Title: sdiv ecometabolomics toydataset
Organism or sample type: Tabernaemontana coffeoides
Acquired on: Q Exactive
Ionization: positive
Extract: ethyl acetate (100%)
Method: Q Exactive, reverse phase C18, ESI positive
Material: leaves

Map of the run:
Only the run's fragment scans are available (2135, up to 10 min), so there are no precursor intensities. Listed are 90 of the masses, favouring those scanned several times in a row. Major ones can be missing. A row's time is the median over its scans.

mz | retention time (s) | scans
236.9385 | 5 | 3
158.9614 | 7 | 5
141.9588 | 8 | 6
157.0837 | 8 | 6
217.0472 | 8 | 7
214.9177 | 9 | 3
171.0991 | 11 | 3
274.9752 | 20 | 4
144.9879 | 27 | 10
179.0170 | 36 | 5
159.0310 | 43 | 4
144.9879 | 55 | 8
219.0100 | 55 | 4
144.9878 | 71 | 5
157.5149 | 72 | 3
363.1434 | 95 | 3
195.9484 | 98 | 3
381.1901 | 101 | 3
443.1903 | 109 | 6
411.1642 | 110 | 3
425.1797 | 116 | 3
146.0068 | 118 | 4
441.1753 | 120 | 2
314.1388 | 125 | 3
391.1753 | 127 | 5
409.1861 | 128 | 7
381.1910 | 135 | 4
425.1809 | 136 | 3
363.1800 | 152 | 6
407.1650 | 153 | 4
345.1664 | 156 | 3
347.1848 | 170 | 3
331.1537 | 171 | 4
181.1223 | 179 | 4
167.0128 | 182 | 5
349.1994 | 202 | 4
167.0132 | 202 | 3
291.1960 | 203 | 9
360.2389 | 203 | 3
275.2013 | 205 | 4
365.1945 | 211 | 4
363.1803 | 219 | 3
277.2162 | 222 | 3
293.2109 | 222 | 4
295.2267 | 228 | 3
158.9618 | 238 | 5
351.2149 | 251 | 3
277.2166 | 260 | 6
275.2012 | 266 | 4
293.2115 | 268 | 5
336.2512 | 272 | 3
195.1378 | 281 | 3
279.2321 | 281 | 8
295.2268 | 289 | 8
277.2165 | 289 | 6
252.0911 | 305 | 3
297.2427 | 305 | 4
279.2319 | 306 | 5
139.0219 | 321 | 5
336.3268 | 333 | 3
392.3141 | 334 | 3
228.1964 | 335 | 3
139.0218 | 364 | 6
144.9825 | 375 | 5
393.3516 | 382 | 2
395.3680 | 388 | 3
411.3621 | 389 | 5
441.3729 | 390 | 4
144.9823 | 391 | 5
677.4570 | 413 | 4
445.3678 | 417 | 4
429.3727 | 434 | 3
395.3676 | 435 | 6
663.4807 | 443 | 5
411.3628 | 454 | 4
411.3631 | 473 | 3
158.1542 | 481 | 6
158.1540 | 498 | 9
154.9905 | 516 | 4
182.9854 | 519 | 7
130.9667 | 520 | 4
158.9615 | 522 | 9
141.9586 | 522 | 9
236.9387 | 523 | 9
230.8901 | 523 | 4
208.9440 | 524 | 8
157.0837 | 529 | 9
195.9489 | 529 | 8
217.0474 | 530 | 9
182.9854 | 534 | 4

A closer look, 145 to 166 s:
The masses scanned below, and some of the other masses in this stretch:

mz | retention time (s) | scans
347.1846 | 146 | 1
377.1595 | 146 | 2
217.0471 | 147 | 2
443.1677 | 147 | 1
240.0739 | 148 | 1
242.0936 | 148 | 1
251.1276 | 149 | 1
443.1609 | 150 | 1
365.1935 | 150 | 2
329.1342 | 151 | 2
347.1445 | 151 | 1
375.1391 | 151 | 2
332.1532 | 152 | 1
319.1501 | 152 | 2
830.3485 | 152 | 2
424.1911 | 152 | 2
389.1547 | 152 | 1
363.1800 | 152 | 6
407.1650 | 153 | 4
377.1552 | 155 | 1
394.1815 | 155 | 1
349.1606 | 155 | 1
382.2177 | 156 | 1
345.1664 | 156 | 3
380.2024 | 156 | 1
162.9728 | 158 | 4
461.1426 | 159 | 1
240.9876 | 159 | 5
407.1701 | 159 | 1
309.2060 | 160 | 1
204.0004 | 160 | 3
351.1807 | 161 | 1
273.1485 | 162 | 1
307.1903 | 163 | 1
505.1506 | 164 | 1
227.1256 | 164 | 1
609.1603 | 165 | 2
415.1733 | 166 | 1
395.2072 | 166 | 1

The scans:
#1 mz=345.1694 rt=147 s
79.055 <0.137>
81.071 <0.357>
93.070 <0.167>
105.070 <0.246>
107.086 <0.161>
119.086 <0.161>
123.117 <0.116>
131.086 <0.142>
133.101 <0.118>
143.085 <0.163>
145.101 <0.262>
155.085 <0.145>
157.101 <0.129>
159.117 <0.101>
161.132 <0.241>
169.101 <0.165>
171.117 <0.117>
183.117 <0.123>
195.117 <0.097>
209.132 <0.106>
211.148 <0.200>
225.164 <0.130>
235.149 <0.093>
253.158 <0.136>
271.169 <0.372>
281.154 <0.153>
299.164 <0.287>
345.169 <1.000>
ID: Ion formula C20H25O5+; adduct and structure open.
Chance of each structure for C20H24O5 [M+H]+: CC1CCC2(C)C3(C)CCC2(OC3=O)C12CC(c1ccoc1)OC2=O (5%) | CC1C2OC(C3=CCOC3=O)CC1(C)C1CCC=C3C(=O)OC2C31C (4%) | CC1C2OC(C3=CC(=O)OC3)CC1(C)C1CCC=C3C(=O)OC2C31C (4%) | CC1(C(=O)O)CCCC2(C)C3=C(CCC12)C(=O)C1=C(CC3)C(=O)OC1 (3%) | not listed (84%)
Fragment ions: 79.055: C6H7+ | 81.071: C6H9+ | 93.070: C7H9+ | 105.070: C8H9+ | 107.086: C8H11+ | 119.086: C9H11+ | 123.117: C9H15+ | 131.086: C10H11+ | 133.101: C10H13+ | 143.085: C11H11+ | 145.101: C11H13+ | 155.085: C12H11+ | 157.101: C12H13+ | 159.117: C12H15+ | 161.132: C12H17+ | 169.101: C13H13+ | 171.117: C13H15+ | 183.117: C14H15+ | 195.117: C15H15+ | 209.132: C16H17+ | 211.148: C16H19+ | 225.164: C17H21+ | 235.149: C18H19+ | 253.158: C18H21O+ | 271.169: C18H23O2+ | 281.154: C19H21O2+ | 299.164: C19H23O3+ | 345.169: C20H25O5+ precursor

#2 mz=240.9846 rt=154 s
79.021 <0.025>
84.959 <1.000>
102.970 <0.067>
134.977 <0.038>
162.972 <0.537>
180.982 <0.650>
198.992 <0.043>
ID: Reads as inorganic or metal-containing ion.

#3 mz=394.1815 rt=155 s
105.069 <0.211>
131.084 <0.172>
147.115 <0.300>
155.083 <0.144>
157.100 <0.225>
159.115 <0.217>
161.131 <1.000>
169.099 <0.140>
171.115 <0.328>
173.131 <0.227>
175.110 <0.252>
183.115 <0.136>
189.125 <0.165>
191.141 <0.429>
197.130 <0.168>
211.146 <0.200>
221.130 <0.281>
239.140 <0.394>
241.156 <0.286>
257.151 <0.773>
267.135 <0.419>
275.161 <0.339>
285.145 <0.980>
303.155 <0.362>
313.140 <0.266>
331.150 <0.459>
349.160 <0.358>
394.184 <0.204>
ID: Losses from the precursor: CH3NO to 349.160.

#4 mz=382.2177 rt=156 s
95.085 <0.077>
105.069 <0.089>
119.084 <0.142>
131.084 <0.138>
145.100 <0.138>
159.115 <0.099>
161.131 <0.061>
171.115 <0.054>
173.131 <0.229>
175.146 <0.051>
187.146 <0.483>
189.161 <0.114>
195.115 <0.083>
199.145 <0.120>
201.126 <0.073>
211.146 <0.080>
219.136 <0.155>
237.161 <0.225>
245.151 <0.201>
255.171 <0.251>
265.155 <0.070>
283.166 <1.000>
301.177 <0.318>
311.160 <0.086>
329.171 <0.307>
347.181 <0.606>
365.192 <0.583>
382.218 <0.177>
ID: Best ion formula, uncertain: C18H33NNaO6+. This ion alone may not settle the call.
Fragment ions: 95.085: C7H11+ | 201.126: C12H18NaO+ | 219.136: C12H20NaO2+ | 245.151: C14H22NaO2+ | 382.218: C18H33NNaO6+ precursor

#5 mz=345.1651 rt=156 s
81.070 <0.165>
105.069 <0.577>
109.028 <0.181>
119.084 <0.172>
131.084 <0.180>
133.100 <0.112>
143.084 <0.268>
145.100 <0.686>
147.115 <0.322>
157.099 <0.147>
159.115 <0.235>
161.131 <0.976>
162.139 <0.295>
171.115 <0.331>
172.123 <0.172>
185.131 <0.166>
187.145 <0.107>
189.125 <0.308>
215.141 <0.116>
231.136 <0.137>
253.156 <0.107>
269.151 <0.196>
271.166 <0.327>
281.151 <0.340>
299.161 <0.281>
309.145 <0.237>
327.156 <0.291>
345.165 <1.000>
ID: Losses from the precursor: H2O to 327.156, CH2O2 to 299.161, CH2O2 + H2O to 281.151, C2H2O3 to 271.166. Formula candidates: C18H26NaO5+, score 0.15.

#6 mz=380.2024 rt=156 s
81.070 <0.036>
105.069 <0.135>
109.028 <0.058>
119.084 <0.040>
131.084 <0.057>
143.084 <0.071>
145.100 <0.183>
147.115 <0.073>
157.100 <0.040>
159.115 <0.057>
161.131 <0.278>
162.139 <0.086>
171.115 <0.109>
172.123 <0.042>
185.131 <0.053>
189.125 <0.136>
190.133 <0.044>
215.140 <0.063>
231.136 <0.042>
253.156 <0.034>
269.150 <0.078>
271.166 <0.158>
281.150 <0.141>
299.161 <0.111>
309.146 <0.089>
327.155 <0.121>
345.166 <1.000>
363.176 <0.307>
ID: Best ion formula, uncertain: C18H31NNaO6+. This ion alone may not settle the call.
Fragment ions: 189.125: C11H18NaO+ | 215.140: C13H20NaO+ | 231.136: C13H20NaO2+ | 271.166: C16H24NaO2+ | 363.176: C18H28NaO6+

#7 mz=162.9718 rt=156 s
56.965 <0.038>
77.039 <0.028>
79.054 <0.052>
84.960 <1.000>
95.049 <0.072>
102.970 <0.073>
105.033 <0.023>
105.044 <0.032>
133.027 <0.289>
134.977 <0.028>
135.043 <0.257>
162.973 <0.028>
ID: Reads as calcium adduct ion (CaC3H7O3S+).

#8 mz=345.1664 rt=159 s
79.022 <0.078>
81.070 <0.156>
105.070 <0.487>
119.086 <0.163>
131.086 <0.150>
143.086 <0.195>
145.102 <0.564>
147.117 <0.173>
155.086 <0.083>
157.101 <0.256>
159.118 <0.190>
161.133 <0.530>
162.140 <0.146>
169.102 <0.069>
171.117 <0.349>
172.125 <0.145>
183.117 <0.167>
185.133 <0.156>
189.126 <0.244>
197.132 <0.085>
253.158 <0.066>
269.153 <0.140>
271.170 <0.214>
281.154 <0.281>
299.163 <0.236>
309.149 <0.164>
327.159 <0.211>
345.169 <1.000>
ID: Losses from the precursor: H2O to 327.159, CH2O2 to 299.163. Low-mass fragments fit 159.118 C12H15+, 145.102 C11H13+, 131.086 C10H11+, 105.070 C8H9+, 81.070 C6H9+. Formula candidates: C18H26NaO5+, score 0.26.

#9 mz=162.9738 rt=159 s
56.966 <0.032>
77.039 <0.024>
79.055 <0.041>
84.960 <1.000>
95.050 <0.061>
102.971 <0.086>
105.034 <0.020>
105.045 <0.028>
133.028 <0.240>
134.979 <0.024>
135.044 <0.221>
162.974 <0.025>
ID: Reads as calcium adduct ion (CaC3H7O3S+).

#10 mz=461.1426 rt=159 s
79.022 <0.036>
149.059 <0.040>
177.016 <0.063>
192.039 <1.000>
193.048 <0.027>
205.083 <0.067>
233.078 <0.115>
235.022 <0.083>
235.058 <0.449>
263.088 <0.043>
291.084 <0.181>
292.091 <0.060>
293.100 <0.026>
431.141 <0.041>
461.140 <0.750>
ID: Formula candidates: C21H26NaO10+, score 0.50. If right, neutral C21H26O10, [M+Na]+. Assuming C21H26NaO10+: fragment formulas: 291.084 C13H16NaO6+, 263.088 C12H16NaO5+, 235.058 C10H12NaO5+, 235.022 C9H8NaO6+, 233.078 C11H14NaO4+, 205.083 C10H14NaO3+, 177.016 C7H6NaO4+.

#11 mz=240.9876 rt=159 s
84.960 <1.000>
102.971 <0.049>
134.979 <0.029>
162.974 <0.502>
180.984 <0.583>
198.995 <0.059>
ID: Reads as inorganic or metal-containing ion.

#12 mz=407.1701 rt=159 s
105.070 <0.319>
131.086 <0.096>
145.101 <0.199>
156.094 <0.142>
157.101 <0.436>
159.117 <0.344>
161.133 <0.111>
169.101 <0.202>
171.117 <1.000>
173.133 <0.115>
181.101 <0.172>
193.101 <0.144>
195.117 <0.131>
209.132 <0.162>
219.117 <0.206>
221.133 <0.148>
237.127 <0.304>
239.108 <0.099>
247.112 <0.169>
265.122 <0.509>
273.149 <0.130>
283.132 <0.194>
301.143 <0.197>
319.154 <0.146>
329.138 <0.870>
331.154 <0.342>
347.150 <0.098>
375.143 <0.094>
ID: C21H27O8+; most likely C21H26O8 as [M+H]+. No structure assigned.
Fragment ions: 105.070: C8H9+ | 131.086: C10H11+ | 145.101: C11H13+ | 157.101: C12H13+ | 159.117: C12H15+ | 161.133: C12H17+ | 169.101: C13H13+ | 171.117: C13H15+ | 173.133: C13H17+ | 181.101: C14H13+ | 193.101: C15H13+ | 195.117: C15H15+ | 209.132: C16H17+ | 219.117: C17H15+ | 221.133: C17H17+ | 237.127: C17H17O+ | 239.108: C16H15O2+ | 247.112: C18H15O+ | 265.122: C18H17O2+ | 273.149: C17H21O3+ | 283.132: C18H19O3+ | 301.143: C18H21O4+ | 319.154: C18H23O5+ | 329.138: C19H21O5+ | 331.154: C19H23O5+ | 347.150: C19H23O6+ | 375.143: C20H23O7+

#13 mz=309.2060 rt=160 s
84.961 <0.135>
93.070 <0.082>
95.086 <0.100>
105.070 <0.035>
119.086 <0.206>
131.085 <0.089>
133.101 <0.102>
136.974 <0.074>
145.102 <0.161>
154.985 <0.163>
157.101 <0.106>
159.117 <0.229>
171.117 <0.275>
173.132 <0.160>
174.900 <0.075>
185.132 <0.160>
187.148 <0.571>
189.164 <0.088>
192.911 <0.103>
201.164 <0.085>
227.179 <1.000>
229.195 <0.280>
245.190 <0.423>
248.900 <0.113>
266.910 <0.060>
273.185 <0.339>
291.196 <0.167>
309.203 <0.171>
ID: Ion formula C18H29O4+; adduct and structure open.
Fragment ions: 93.070: C7H9+ | 95.086: C7H11+ | 119.086: C9H11+ | 131.085: C10H11+ | 133.101: C10H13+ | 145.102: C11H13+ | 157.101: C12H13+ | 159.117: C12H15+ | 173.132: C13H17+ | 187.148: C14H19+ | 189.164: C14H21+ | 201.164: C15H21+ | 227.179: C17H23+ | 229.195: C17H25+ | 245.190: C17H25O+ | 273.185: C18H25O2+ | 291.196: C18H27O3+

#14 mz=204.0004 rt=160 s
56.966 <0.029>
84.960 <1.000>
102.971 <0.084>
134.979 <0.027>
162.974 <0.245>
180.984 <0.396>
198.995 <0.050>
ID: Reads as inorganic or metal-containing ion.

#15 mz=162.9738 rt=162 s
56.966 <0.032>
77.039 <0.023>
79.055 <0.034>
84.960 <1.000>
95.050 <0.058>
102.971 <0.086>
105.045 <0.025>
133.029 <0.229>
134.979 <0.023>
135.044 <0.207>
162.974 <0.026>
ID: Reads as calcium adduct ion (CaC3H7O3S+).

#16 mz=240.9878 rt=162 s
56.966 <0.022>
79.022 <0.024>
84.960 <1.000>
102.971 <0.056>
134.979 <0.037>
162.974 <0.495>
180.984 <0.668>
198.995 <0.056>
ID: Reads as inorganic or metal-containing ion.

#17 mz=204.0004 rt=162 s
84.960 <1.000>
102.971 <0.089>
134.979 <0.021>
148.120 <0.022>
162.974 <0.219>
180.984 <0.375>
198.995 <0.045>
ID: Reads as inorganic or metal-containing ion.

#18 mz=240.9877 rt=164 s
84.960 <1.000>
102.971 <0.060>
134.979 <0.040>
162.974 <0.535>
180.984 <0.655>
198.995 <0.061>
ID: Reads as inorganic or metal-containing ion.

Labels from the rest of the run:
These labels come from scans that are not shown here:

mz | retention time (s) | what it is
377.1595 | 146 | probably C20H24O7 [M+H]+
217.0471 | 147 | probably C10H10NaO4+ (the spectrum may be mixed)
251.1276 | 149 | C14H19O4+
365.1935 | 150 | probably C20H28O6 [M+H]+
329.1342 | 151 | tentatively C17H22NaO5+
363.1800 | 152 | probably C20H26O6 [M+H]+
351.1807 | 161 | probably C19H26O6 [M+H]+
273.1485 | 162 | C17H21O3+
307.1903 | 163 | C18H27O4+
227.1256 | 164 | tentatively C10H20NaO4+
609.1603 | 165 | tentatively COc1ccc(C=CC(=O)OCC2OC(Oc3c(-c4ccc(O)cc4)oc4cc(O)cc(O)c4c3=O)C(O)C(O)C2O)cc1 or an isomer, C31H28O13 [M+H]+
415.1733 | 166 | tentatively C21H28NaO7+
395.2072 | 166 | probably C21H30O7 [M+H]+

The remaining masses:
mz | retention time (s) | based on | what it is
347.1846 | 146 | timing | probably [M+H-H2O]+ of the molecule that gives 365.1935 (C20H28O6)
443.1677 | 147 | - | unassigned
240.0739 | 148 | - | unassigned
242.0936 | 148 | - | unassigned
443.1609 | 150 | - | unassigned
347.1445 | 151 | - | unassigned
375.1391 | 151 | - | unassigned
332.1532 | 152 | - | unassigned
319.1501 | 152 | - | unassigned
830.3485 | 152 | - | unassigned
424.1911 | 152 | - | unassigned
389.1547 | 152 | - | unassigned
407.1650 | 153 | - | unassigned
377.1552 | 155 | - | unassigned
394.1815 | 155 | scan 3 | unassigned
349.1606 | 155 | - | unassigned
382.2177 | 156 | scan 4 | tentatively C18H33NNaO6+
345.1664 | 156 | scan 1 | C20H25O5+
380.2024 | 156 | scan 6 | tentatively C18H31NNaO6+
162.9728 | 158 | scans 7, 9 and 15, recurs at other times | probably a calcium adduct ion (perhaps background, or a peak's tail)
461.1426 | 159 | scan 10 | unassigned
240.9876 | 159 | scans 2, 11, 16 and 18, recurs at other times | probably an inorganic or metal-containing ion (perhaps background, or a peak's tail)
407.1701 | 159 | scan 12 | probably C21H26O8 [M+H]+
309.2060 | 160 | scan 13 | C18H29O4+
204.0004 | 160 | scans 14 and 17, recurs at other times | probably an inorganic or metal-containing ion (perhaps background, or a peak's tail)
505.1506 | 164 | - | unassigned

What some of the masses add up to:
- At 150 s, 2 masses probably come from one molecule, C20H28O6: 365.1935 [M+H]+ and 347.1846 [M+H-H2O]+.